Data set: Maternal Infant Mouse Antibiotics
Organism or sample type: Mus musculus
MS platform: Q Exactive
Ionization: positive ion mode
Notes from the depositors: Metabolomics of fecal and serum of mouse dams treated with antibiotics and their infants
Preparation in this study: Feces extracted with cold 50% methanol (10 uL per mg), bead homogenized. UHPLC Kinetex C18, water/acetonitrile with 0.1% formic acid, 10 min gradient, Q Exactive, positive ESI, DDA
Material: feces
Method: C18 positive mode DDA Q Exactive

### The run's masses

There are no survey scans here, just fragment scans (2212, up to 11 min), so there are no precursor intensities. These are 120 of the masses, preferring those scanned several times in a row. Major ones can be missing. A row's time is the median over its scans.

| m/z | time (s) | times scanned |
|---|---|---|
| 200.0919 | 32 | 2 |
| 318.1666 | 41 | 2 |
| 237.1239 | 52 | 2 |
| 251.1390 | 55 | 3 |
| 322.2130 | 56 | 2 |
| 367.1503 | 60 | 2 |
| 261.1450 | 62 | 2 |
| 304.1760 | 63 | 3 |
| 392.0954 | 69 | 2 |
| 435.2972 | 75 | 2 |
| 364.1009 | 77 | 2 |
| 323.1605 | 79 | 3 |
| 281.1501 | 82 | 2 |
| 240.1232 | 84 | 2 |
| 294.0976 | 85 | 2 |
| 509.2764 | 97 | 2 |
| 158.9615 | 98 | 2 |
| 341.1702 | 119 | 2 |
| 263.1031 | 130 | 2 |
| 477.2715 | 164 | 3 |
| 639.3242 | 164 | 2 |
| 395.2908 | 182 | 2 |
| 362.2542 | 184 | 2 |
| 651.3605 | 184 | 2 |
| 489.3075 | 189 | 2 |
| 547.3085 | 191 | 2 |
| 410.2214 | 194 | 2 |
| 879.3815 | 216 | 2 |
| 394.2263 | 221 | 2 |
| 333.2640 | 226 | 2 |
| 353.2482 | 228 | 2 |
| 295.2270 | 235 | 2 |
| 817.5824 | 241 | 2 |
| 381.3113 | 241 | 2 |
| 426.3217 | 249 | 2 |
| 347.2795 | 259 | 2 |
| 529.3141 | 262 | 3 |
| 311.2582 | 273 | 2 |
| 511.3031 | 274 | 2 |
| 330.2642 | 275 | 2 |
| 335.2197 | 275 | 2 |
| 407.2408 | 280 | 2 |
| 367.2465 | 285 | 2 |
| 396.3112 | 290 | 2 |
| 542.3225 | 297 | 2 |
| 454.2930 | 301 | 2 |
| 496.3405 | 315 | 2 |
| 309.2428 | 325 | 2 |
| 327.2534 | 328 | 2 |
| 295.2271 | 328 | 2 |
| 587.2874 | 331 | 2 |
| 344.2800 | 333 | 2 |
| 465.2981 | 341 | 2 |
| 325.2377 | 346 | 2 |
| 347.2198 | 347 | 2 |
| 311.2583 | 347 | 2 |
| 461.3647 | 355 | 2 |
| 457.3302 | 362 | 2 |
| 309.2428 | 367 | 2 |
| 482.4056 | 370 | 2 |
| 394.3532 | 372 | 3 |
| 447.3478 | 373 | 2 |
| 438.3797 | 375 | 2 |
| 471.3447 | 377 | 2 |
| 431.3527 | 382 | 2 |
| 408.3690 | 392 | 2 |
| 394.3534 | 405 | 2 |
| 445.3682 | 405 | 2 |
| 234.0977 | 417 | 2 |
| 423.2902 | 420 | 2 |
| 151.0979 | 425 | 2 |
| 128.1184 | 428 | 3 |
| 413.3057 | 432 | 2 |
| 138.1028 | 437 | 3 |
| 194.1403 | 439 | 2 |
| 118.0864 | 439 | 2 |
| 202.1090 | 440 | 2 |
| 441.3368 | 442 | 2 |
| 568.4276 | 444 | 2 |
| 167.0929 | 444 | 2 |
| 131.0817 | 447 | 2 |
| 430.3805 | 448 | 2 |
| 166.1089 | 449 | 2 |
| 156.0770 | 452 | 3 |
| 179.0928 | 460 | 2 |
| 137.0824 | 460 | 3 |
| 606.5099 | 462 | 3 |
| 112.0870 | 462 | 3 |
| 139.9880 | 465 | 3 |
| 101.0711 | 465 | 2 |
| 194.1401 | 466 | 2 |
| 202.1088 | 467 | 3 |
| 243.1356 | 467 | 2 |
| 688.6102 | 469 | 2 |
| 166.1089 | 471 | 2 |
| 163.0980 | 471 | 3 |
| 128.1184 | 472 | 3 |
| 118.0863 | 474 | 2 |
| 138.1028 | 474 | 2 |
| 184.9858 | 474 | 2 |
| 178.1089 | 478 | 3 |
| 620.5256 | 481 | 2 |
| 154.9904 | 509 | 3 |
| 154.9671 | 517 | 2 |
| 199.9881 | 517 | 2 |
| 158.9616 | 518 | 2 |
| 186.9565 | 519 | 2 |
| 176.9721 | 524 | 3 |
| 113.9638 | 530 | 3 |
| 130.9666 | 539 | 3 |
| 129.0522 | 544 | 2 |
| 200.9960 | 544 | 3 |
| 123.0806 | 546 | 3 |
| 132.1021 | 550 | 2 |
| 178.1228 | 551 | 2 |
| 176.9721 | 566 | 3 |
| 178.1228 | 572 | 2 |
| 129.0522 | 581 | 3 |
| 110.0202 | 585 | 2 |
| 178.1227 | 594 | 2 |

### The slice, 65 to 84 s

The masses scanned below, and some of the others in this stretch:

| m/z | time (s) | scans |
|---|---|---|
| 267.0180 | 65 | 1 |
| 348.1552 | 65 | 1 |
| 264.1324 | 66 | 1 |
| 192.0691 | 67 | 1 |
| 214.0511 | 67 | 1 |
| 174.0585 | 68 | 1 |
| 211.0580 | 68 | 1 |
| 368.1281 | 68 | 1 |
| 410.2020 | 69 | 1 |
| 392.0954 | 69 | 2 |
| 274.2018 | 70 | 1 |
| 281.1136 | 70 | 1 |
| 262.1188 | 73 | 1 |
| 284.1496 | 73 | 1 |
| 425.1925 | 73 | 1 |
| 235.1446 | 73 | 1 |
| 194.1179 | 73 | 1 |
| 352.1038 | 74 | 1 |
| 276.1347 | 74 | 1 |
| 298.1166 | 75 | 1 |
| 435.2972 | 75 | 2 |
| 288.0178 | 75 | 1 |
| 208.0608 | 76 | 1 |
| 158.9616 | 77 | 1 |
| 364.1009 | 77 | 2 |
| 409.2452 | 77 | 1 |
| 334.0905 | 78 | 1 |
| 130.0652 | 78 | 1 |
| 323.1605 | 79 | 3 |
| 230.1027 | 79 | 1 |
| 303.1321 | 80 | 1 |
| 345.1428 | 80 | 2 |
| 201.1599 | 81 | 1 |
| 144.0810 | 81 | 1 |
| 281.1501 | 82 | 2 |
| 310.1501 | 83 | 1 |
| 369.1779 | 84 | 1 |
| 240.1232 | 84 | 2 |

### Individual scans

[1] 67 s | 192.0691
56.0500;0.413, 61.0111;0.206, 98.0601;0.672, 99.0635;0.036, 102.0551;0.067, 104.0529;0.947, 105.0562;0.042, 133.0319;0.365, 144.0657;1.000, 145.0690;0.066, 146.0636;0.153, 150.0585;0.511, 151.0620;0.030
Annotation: C7H13NO3S, seen as [M+H]+. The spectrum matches N-acetyl-dl-methionine, CSCCC(NC(C)=O)C(=O)O (MSI level 2). Ambiguous: CCCC(=O)NC(CS)C(=O)O fits too.
Assigned peaks: m/z 150.0585 C5H12NO2S+ (C2H2O lost); m/z 146.0636 C6H12NOS+ (CH2O2 lost); m/z 144.0657 C6H10NO3+ (CH4S lost); m/z 133.0319 C5H9O2S+ (C2H5NO lost); m/z 104.0529 C4H10NS+ (C3H4O3 lost); m/z 102.0551 C4H8NO2+ (C3H6OS lost); m/z 98.0601 C5H8NO+ (C2H6O2S lost); m/z 61.0111 C2H5S+ (C5H9NO3 lost); m/z 56.0500 C3H6N+ (C4H8O3S lost)

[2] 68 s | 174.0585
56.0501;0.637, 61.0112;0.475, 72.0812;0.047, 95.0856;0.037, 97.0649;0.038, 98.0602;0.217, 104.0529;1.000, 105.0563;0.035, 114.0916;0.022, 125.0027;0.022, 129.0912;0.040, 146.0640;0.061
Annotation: Appears at about the same time as scan 1, and the two masses fit one molecule, C7H13NO3S, as [M+H]+ there and [M+H-H2O]+ here. The ion is then C7H12NO2S+.
Assigned peaks: m/z 146.0640 C6H12NOS+ (CO lost); m/z 104.0529 C4H10NS+ (C3H2O2 lost); m/z 98.0602 C5H8NO+ (C2H4OS lost); m/z 72.0812 C4H10N+ (C3H2O2S lost); m/z 61.0112 C2H5S+ (C5H7NO2 lost); m/z 56.0501 C3H6N+ (C4H6O2S lost)

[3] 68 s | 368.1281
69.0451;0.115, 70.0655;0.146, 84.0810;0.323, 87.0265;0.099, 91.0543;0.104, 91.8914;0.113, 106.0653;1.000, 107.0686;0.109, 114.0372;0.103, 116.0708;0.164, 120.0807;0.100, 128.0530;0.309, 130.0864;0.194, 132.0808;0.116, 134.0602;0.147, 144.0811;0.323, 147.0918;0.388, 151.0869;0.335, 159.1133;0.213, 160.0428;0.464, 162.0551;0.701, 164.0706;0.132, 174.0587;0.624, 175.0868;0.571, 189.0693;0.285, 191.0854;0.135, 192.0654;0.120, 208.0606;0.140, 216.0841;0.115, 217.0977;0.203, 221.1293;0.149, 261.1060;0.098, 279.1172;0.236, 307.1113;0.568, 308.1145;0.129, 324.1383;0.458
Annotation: Likely formula C16H21N3O5S ([M+H]+, ion C16H22N3O5S+). (p = 0.90). Likely class: Carboxylic acids and derivatives.
Candidates for C16H21N3O5S [M+H]+, with the chance of each: CC1(C)SC(C(NC(=O)C(N)c2ccccc2)C(=O)O)NC1C(=O)O (0.48); other (0.52)
Assigned peaks: m/z 324.1383 C15H22N3O3S+ (CO2 lost); m/z 307.1113 C15H19N2O3S+ (CH3NO2 lost); m/z 279.1172 C14H19N2O2S+ (C2H3NO3 lost); m/z 261.1060 C14H17N2OS+ (C2H5NO4 lost); m/z 221.1293 C12H17N2O2+ (C4H5NO3S lost); m/z 217.0977 C12H13N2O2+ (C4H9NO3S lost); m/z 216.0841 C13H14NS+ (C3H8N2O5 lost); m/z 208.0606 C10H10NO4+ (C6H12N2OS lost); m/z 192.0654 C10H10NO3+ (C6H12N2O2S lost); m/z 175.0868 C10H11N2O+ (C6H11NO4S lost); m/z 174.0587 C7H12NO2S+ (C9H10N2O3 lost); m/z 164.0706 C9H10NO2+; m/z 162.0551 C9H8NO2+; m/z 160.0428 C6H10NO2S+; m/z 159.1133 C7H15N2O2+; m/z 151.0869 C8H11N2O+; m/z 147.0918 C9H11N2+; m/z 144.0811 C10H10N+; m/z 134.0602 C8H8NO+; m/z 132.0808 C9H10N+; m/z 130.0864 C6H12NO2+; m/z 128.0530 C6H10NS+; m/z 120.0807 C8H10N+; m/z 116.0708 C5H10NO2+; m/z 114.0372 C5H8NS+; m/z 106.0653 C7H8N+; m/z 91.0543 C7H7+; m/z 87.0265 C4H7S+; m/z 84.0810 C5H10N+; m/z 70.0655 C4H8N+; m/z 69.0451 C3H5N2+

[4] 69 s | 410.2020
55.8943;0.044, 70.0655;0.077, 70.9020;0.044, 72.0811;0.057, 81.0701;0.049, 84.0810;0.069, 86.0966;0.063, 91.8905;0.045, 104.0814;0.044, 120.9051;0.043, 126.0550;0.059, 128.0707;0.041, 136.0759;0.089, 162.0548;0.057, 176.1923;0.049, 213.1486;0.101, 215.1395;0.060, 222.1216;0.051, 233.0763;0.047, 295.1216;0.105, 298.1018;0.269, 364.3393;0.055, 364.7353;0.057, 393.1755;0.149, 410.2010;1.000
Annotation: Mass differences fit NH3 to 393.1755, C12H20O10 to 86.0966. By mass alone: 136.0759 C8H10NO+, 128.0707 C6H10NO2+, 126.0550 C6H8NO2+, 86.0966 C5H12N+, 84.0810 C5H10N+, 81.0701 C6H9+, 72.0811 C4H10N+, 70.0655 C4H8N+. Often a marker: 136.0759 (tyrosine immonium), 86.0966 (leucine or isoleucine immonium), 84.0810 (lysine or pipecolate immonium); isomers are possible.

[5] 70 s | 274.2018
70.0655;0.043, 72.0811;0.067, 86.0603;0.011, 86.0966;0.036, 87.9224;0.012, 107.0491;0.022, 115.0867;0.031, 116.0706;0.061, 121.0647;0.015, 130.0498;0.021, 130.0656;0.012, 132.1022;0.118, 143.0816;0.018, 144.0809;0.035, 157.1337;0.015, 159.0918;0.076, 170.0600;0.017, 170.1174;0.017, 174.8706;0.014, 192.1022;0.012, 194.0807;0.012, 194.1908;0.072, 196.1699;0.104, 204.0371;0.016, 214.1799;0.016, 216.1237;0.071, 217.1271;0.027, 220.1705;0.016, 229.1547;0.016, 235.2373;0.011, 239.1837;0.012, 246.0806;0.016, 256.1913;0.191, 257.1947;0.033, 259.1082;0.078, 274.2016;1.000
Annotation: Best ion formula, uncertain: C14H28NO4+. (p = 0.80).
Assigned peaks: m/z 274.2016 C14H28NO4+ (precursor); m/z 256.1913 C14H26NO3+ (H2O lost); m/z 220.1705 C14H22NO+ (3 H2O lost); m/z 216.1237 C10H18NO4+ (C4H10 lost); m/z 214.1799 C12H24NO2+ (C2H4O2 lost); m/z 196.1699 C12H22NO+ (C2H6O3 lost); m/z 194.1908 C13H24N+ (CH4O4 lost); m/z 170.1174 C9H16NO2+ (C5H12O2 lost); m/z 144.0809 C10H10N+; m/z 132.1022 C6H14NO2+ (C8H14O2 lost); m/z 130.0656 C9H8N+; m/z 130.0498 C5H8NO3+ (C9H20O lost); m/z 121.0647 C8H9O+; m/z 116.0706 C5H10NO2+ (C9H18O2 lost); m/z 107.0491 C7H7O+; m/z 86.0966 C5H12N+ (C9H16O4 lost); m/z 86.0603 C4H8NO+ (C10H20O3 lost); m/z 72.0811 C4H10N+; m/z 70.0655 C4H8N+

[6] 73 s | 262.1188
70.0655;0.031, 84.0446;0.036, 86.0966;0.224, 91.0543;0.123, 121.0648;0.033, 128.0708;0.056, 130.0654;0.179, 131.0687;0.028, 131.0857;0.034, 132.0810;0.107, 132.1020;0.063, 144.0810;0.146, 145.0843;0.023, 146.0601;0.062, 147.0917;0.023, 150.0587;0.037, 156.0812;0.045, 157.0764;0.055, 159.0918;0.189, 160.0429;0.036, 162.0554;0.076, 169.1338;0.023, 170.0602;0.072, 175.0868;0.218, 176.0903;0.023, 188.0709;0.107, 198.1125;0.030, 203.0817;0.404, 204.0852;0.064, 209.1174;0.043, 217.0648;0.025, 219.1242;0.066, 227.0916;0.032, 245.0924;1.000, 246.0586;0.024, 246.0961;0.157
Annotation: Ion formula C13H16N3O3+; adduct and structure open. (p = 1.00).
Candidates for C13H15N3O3 [M+H]+, with the chance of each: Trp-gly, NC(Cc1c[nH]c2ccccc12)C(=O)NCC(=O)O (0.11); other (0.89)
Assigned peaks: m/z 245.0924 C13H13N2O3+ (NH3 lost); m/z 203.0817 C11H11N2O2+ (C2H5NO lost); m/z 188.0709 C11H10NO2+ (C2H6N2O lost); m/z 175.0868 C10H11N2O+ (C3H5NO2 lost); m/z 170.0602 C11H8NO+ (C2H8N2O2 lost); m/z 162.0554 C9H8NO2+ (C4H8N2O lost); m/z 159.0918 C10H11N2+ (C3H5NO3 lost); m/z 157.0764 C10H9N2+ (C3H7NO3 lost); m/z 156.0812 C11H10N+ (C2H6N2O3 lost); m/z 146.0601 C9H8NO+ (C4H8N2O2 lost); m/z 144.0810 C10H10N+ (C3H6N2O3 lost); m/z 132.0810 C9H10N+ (C4H6N2O3 lost); m/z 130.0654 C9H8N+ (C4H8N2O3 lost); m/z 128.0708 C6H10NO2+ (C7H6N2O lost); m/z 91.0543 C7H7+ (C6H9N3O3 lost); m/z 86.0966 C5H12N+ (C8H4N2O3 lost)

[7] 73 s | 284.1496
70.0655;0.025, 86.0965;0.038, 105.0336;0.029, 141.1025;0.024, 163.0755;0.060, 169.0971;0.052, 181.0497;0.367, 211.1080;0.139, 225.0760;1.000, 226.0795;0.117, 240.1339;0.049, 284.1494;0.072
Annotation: Likely formula C14H22NO5 ([M]+, ion C14H22NO5+). (p = 0.96).
Candidates for C14H22NO5 [M]+, with the chance of each: COc1cc(C(=O)OCC[N+](C)(C)C)cc(OC)c1O (in silico) (0.15); other (0.85)
Assigned peaks: m/z 284.1494 C14H22NO5+ (precursor); m/z 225.0760 C11H13O5+ (C3H9N lost); m/z 181.0497 C9H9O4+ (C5H13NO lost); m/z 163.0755 C10H11O2+ (C4H11NO3 lost)

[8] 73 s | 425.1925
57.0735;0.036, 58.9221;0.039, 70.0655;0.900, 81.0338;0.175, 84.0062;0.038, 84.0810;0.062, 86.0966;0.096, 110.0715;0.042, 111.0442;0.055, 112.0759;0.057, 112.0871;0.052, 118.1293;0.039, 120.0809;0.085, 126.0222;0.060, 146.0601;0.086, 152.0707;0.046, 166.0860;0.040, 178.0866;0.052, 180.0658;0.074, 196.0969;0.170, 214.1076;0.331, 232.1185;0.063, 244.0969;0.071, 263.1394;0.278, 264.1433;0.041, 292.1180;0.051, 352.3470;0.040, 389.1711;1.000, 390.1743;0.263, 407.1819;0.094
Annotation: Likely formula C20H28N2O8 ([M+H]+, ion C20H29N2O8+). (p = 0.97).
Candidates for C20H28N2O8 [M+H]+, with the chance of each: O=C(O)C(Cc1ccccc1)NC(=O)C1CCCN1CC(=O)C(O)C(O)C(O)CO (in silico) (0.10); O=C(O)C(Cc1ccccc1)NC(=O)C1CCCN1CC1(O)OC(CO)C(O)C1O (in silico) (0.09); other (0.81)
Assigned peaks: m/z 407.1819 C20H27N2O7+ (H2O lost); m/z 389.1711 C20H25N2O6+ (2 H2O lost); m/z 292.1180 C15H18NO5+ (C5H11NO3 lost); m/z 263.1394 C14H19N2O3+ (C6H10O5 lost); m/z 244.0969 C14H14NO3+ (C6H15NO5 lost); m/z 232.1185 C10H18NO5+ (C10H11NO3 lost); m/z 214.1076 C10H16NO4+; m/z 196.0969 C10H14NO3+; m/z 180.0658 C9H10NO3+; m/z 178.0866 C10H12NO2+; m/z 152.0707 C8H10NO2+; m/z 146.0601 C9H8NO+; m/z 120.0809 C8H10N+; m/z 112.0759 C6H10NO+; m/z 111.0442 C6H7O2+; m/z 86.0966 C5H12N+; m/z 84.0810 C5H10N+; m/z 81.0338 C5H5O+; m/z 70.0655 C4H8N+

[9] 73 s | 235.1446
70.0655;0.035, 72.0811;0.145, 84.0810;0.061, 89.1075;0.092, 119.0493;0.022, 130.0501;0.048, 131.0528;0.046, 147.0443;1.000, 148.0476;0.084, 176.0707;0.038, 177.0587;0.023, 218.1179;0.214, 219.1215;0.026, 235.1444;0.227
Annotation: [M+H]+ of C13H18N2O2. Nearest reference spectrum Coumaroyl putrescin, NCCCCNC(=O)C=Cc1ccc(O)cc1; the fit is partial, so an isomer is as likely.
Assigned peaks: m/z 235.1444 C13H19N2O2+ (precursor); m/z 218.1179 C13H16NO2+ (NH3 lost); m/z 147.0443 C9H7O2+ (C4H12N2 lost); m/z 119.0493 C8H7O+ (C5H12N2O lost); m/z 89.1075 C4H13N2+ (C9H6O2 lost)

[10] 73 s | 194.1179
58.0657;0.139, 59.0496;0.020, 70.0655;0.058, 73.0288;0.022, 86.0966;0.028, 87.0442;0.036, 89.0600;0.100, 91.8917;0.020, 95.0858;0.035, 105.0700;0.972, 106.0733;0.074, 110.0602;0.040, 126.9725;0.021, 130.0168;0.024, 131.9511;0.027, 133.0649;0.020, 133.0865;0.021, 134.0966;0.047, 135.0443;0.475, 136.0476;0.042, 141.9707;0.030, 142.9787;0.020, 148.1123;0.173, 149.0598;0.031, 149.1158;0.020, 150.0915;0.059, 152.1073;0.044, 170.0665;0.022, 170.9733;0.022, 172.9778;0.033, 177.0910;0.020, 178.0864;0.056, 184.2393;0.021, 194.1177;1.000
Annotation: Ion formula C11H16NO2+; adduct and structure open. (p = 1.00).
Assigned peaks: m/z 194.1177 C11H16NO2+ (precursor); m/z 178.0864 C10H12NO2+ (CH4 lost); m/z 152.1073 C9H14NO+ (C2H2O lost); m/z 150.0915 C9H12NO+ (C2H4O lost); m/z 148.1123 C10H14N+ (CH2O2 lost); m/z 135.0443 C8H7O2+ (C3H9N lost); m/z 134.0966 C9H12N+ (C2H4O2 lost); m/z 110.0602 C6H8NO+ (C5H8O lost); m/z 105.0700 C8H9+ (C3H7NO2 lost); m/z 70.0655 C4H8N+ (C7H8O2 lost); m/z 58.0657 C3H8N+ (C8H8O2 lost)

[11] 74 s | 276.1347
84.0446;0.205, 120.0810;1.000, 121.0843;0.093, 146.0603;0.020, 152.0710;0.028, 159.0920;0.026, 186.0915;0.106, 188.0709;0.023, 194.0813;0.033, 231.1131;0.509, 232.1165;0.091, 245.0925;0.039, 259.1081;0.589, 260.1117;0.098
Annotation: Ion formula C14H18N3O3+; adduct and structure open. (p = 1.00). Likely class: Carboxylic acids and derivatives.
Assigned peaks: m/z 259.1081 C14H15N2O3+ (NH3 lost); m/z 231.1131 C13H15N2O2+ (CH3NO lost); m/z 186.0915 C12H12NO+ (C2H6N2O2 lost); m/z 120.0810 C8H10N+ (C6H8N2O3 lost); m/z 84.0446 C4H6NO+ (C10H12N2O2 lost)

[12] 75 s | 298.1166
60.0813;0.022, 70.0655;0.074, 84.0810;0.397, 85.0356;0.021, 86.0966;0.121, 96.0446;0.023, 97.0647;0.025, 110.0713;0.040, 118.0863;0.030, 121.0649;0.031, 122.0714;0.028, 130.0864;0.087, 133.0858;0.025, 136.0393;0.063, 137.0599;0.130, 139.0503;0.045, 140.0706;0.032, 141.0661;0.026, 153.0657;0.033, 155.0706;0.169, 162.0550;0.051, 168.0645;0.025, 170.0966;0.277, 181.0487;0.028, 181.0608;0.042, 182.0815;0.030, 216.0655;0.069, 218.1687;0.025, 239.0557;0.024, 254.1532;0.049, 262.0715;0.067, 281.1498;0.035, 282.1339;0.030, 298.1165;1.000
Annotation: Ion formula C14H17N3NaO3+; adduct and structure open. (p = 0.98). Likely class: Carboxylic acids and derivatives. This ion alone may not settle the call.
Assigned peaks: m/z 298.1165 C14H17N3NaO3+ (precursor); m/z 216.0655 C12H10NO3+ (C2H7N2Na lost); m/z 182.0815 C9H12NO3+ (C5H5N2Na lost); m/z 181.0608 C8H9N2O3+ (C6H8NNa lost); m/z 170.0966 C12H12N+ (C2H5N2NaO3 lost); m/z 162.0550 C9H8NO2+ (C5H9N2NaO lost); m/z 155.0706 C8H11O3+ (C6H6N3Na lost); m/z 153.0657 C7H9N2O2+ (C7H8NNaO lost); m/z 141.0661 C6H9N2O2+ (C8H8NNaO lost); m/z 140.0706 C7H10NO2+ (C7H7N2NaO lost); m/z 139.0503 C6H7N2O2+ (C8H10NNaO lost); m/z 137.0599 C8H9O2+ (C6H8N3NaO lost); m/z 136.0393 C7H6NO2+ (C7H11N2NaO lost); m/z 130.0864 C6H12NO2+ (C8H5N2NaO lost); m/z 122.0714 C6H8N3+ (C8H9NaO3 lost); m/z 121.0649 C8H9O+ (C6H8N3NaO2 lost); m/z 118.0863 C5H12NO2+ (C9H5N2NaO lost); m/z 110.0713 C5H8N3+ (C9H9NaO3 lost); m/z 97.0647 C6H9O+; m/z 96.0446 C5H6NO+; m/z 86.0966 C5H12N+; m/z 84.0810 C5H10N+; m/z 70.0655 C4H8N+; m/z 60.0813 C3H10N+

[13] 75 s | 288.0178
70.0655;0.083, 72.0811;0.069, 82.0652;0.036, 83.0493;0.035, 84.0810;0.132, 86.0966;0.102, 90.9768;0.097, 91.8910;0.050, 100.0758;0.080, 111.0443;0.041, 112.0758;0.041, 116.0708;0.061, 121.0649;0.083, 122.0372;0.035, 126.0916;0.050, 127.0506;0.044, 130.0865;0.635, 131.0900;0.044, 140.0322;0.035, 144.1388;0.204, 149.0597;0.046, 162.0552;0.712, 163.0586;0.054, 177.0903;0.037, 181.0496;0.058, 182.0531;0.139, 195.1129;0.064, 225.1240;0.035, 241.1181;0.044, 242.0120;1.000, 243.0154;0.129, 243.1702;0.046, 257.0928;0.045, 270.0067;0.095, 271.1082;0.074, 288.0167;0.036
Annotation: Likely formula C10H9NO7S ([M+H]+, ion C10H10NO7S+). (p = 0.91).
Assigned peaks: m/z 288.0167 C10H10NO7S+ (precursor); m/z 270.0067 C10H8NO6S+ (H2O lost); m/z 242.0120 C9H8NO5S+ (CH2O2 lost); m/z 181.0496 C9H9O4+ (CHNO3S lost); m/z 162.0552 C9H8NO2+ (CH2O5S lost); m/z 149.0597 C9H9O2+ (CHNO5S lost); m/z 121.0649 C8H9O+ (C2HNO6S lost); m/z 111.0443 C6H7O2+ (C4H3NO5S lost)

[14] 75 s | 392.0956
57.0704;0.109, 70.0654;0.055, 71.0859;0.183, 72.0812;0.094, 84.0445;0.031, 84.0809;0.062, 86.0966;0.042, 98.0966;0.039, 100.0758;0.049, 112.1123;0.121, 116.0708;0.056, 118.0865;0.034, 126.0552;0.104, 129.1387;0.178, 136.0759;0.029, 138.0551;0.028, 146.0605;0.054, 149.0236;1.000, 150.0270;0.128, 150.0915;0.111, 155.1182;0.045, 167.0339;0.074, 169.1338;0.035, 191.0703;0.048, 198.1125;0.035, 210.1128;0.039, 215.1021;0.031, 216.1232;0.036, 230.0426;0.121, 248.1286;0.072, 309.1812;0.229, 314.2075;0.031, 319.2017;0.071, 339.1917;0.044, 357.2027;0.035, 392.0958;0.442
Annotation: Mass differences fit C6H10O5 to 230.0426. By mass alone: 150.0915 C9H12NO+, 129.1387 C7H17N2+, 126.0552 C6H8NO2+, 116.0708 C5H10NO2+, 112.1123 C7H14N+, 84.0809 C5H10N+, 72.0812 C4H10N+, 71.0859 C5H11+, 70.0654 C4H8N+, 57.0704 C4H9+. Tentative formulas, best first: C16H19NNaO9+ 0.27.

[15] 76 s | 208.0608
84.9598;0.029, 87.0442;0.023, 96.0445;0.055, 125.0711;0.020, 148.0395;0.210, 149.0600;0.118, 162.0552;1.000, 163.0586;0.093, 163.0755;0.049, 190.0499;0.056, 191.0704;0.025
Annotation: Likely formula C10H9NO4 ([M+H]+, ion C10H10NO4+). (p = 0.98).
Candidates for C10H9NO4 [M+H]+, with the chance of each: 2-(6-hydroxy-2-oxo-1,3-dihydroindol-3-yl)acetic acid, O=C(O)CC1C(=O)Nc2cc(O)ccc21 (0.11); 2-(5-hydroxy-2-oxo-1,3-dihydroindol-3-yl)acetic acid, O=C(O)CC1C(=O)Nc2ccc(O)cc21 (in silico) (0.04); 2-(7-hydroxy-2-oxo-1,3-dihydroindol-3-yl)acetic acid, O=C(O)CC1C(=O)Nc2c(O)cccc21 (0.04); other (0.81)
Assigned peaks: m/z 190.0499 C10H8NO3+ (H2O lost); m/z 162.0552 C9H8NO2+ (CH2O2 lost); m/z 149.0600 C9H9O2+ (CHNO2 lost); m/z 148.0395 C8H6NO2+ (C2H4O2 lost); m/z 96.0445 C5H6NO+ (C5H4O3 lost)

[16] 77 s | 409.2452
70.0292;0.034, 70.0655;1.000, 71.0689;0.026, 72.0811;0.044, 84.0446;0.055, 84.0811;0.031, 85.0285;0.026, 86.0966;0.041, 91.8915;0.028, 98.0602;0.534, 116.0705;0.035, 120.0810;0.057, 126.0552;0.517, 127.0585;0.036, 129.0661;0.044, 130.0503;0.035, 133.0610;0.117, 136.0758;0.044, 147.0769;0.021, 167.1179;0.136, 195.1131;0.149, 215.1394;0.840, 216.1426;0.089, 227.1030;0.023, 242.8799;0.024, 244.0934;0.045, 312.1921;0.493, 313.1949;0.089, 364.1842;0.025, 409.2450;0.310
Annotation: Likely formula C20H32N4O5 ([M+H]+, ion C20H33N4O5+). (p = 0.99).
Candidates for C20H32N4O5 [M+H]+, with the chance of each: CC(C)C(NC(=O)C1CCCN1C(=O)C1CCCN1C(=O)C1CCCN1)C(=O)O (in silico) (0.22); other (0.78)
Assigned peaks: m/z 409.2450 C20H33N4O5+ (precursor); m/z 312.1921 C15H26N3O4+ (C5H7NO lost); m/z 244.0934 C9H14N3O5+ (C11H19N lost); m/z 215.1394 C10H19N2O3+ (C10H14N2O2 lost); m/z 195.1131 C10H15N2O2+; m/z 167.1179 C9H15N2O+; m/z 136.0758 C8H10NO+; m/z 133.0610 C4H9N2O3+; m/z 129.0661 C5H9N2O2+; m/z 126.0552 C6H8NO2+; m/z 120.0810 C8H10N+; m/z 98.0602 C5H8NO+; m/z 86.0966 C5H12N+; m/z 84.0446 C4H6NO+; m/z 72.0811 C4H10N+; m/z 70.0655 C4H8N+

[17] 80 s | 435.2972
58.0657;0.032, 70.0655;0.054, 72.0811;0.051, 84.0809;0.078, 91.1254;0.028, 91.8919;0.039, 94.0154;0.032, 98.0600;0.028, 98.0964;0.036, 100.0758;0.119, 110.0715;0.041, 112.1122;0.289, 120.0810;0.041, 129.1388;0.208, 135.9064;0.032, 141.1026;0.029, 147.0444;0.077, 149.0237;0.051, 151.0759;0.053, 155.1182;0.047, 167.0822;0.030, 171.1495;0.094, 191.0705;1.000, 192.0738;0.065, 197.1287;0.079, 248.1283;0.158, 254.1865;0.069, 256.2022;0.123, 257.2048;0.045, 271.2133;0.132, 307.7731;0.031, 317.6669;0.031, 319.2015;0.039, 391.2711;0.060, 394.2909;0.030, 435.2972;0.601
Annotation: Tentative formulas, best first: C23H39N4O4+ 0.69. Top candidate: [M+H]+ of C23H38N4O4. Under C23H39N4O4+: assigned ions: 391.2711 C21H35N4O3+, 271.2133 C13H27N4O2+, 256.2022 C13H26N3O2+, 254.1865 C13H24N3O2+, 248.1283 C14H18NO3+, 197.1287 C10H17N2O2+, 191.0705 C11H11O3+, 171.1495 C9H19N2O+, 155.1182 C8H15N2O+, 151.0759 C9H11O2+, 149.0237 C8H5O3+, 147.0444 C9H7O2+, 129.1388 C7H17N2+, 120.0810 C8H10N+, 112.1122 C7H14N+, 110.0715 C5H8N3+, 100.0758 C5H10NO+, 84.0809 C5H10N+, 72.0811 C4H10N+, 70.0655 C4H8N+.

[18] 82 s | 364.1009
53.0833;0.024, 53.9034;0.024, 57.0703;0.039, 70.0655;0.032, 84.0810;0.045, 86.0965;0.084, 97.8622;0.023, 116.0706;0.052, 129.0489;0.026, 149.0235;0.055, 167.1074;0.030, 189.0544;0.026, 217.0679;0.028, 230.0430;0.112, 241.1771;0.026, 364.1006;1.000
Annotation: Tentative formulas, best first: C15H19NNaO8+ 0.55; C12H23KNO9+ 0.14. Top candidate: [M+Na]+ of C15H19NO8. Under C15H19NNaO8+: assigned product ions: 230.0430 C10H9NNaO4+, 217.0679 C7H14NaO6+, 189.0544 C11H9O3+, 167.1074 C10H15O2+, 149.0235 C8H5O3+, 116.0706 C5H10NO2+, 86.0965 C5H12N+, 84.0810 C5H10N+, 70.0655 C4H8N+, 57.0703 C4H9+.

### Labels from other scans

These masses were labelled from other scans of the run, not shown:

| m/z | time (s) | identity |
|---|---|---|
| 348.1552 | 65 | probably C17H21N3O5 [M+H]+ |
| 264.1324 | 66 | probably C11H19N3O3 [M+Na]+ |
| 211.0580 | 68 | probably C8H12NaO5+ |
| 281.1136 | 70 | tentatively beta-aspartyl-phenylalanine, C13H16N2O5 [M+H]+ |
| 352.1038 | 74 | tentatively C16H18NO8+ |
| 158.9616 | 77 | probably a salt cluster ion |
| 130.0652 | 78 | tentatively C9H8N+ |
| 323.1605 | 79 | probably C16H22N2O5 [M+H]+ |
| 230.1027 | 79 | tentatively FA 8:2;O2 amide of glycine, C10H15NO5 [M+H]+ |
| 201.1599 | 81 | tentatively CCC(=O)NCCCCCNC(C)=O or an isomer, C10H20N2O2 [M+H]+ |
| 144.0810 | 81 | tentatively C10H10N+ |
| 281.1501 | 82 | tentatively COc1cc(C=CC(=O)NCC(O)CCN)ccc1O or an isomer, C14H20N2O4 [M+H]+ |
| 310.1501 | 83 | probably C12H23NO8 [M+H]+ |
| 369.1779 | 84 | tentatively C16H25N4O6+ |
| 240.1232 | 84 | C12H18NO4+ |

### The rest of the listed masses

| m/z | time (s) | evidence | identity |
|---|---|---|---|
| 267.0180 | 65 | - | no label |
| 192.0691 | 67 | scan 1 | putatively N-acetyl-dl-methionine or an isomer, C7H13NO3S [M+H]+ |
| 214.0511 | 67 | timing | probably [M+Na]+ of the molecule that gives 192.0691 (putatively N-acetyl-dl-methionine or an isomer) |
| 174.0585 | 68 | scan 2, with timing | probably [M+H-H2O]+ of the molecule that gives 192.0691 (putatively N-acetyl-dl-methionine or an isomer) |
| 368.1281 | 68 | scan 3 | probably C16H21N3O5S [M+H]+ |
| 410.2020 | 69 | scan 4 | no label |
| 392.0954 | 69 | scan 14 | no label |
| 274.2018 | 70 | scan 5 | tentatively C14H28NO4+ |
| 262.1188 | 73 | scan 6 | C13H16N3O3+ |
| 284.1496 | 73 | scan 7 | probably C14H22NO5 [M]+ |
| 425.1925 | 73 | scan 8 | probably C20H28N2O8 [M+H]+ |
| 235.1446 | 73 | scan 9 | tentatively Coumaroyl putrescin or an isomer, C13H18N2O2 [M+H]+ |
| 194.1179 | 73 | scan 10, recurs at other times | C11H16NO2+ (perhaps background, or a peak's tail) |
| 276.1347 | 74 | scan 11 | C14H18N3O3+ |
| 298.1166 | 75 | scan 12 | probably C14H17N3NaO3+ |
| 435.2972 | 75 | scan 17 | no label |
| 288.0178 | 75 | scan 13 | probably C10H9NO7S [M+H]+ |
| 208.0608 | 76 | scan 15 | probably C10H9NO4 [M+H]+ |
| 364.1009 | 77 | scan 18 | no label |
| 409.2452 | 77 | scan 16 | probably C20H32N4O5 [M+H]+ |
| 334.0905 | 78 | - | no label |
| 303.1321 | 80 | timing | probably [M+Na]+ of the molecule that gives 281.1501 (tentatively COc1cc(C=CC(=O)NCC(O)CCN)ccc1O or an isomer) |
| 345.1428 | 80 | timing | probably [M+Na]+ of the molecule that gives 323.1605 (C16H22N2O5) |

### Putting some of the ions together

- At 67 s, 3 masses probably come from one molecule, putatively N-acetyl-dl-methionine or an isomer (C7H13NO3S): 192.0691 [M+H]+, 214.0511 [M+Na]+ and 174.0585 [M+H-H2O]+.
- At 79 s, 2 masses probably come from one molecule, C16H22N2O5: 323.1605 [M+H]+ and 345.1428 [M+Na]+.
- At 82 s, 2 masses probably come from one molecule, tentatively COc1cc(C=CC(=O)NCC(O)CCN)ccc1O or an isomer (C14H20N2O4): 281.1501 [M+H]+ and 303.1321 [M+Na]+.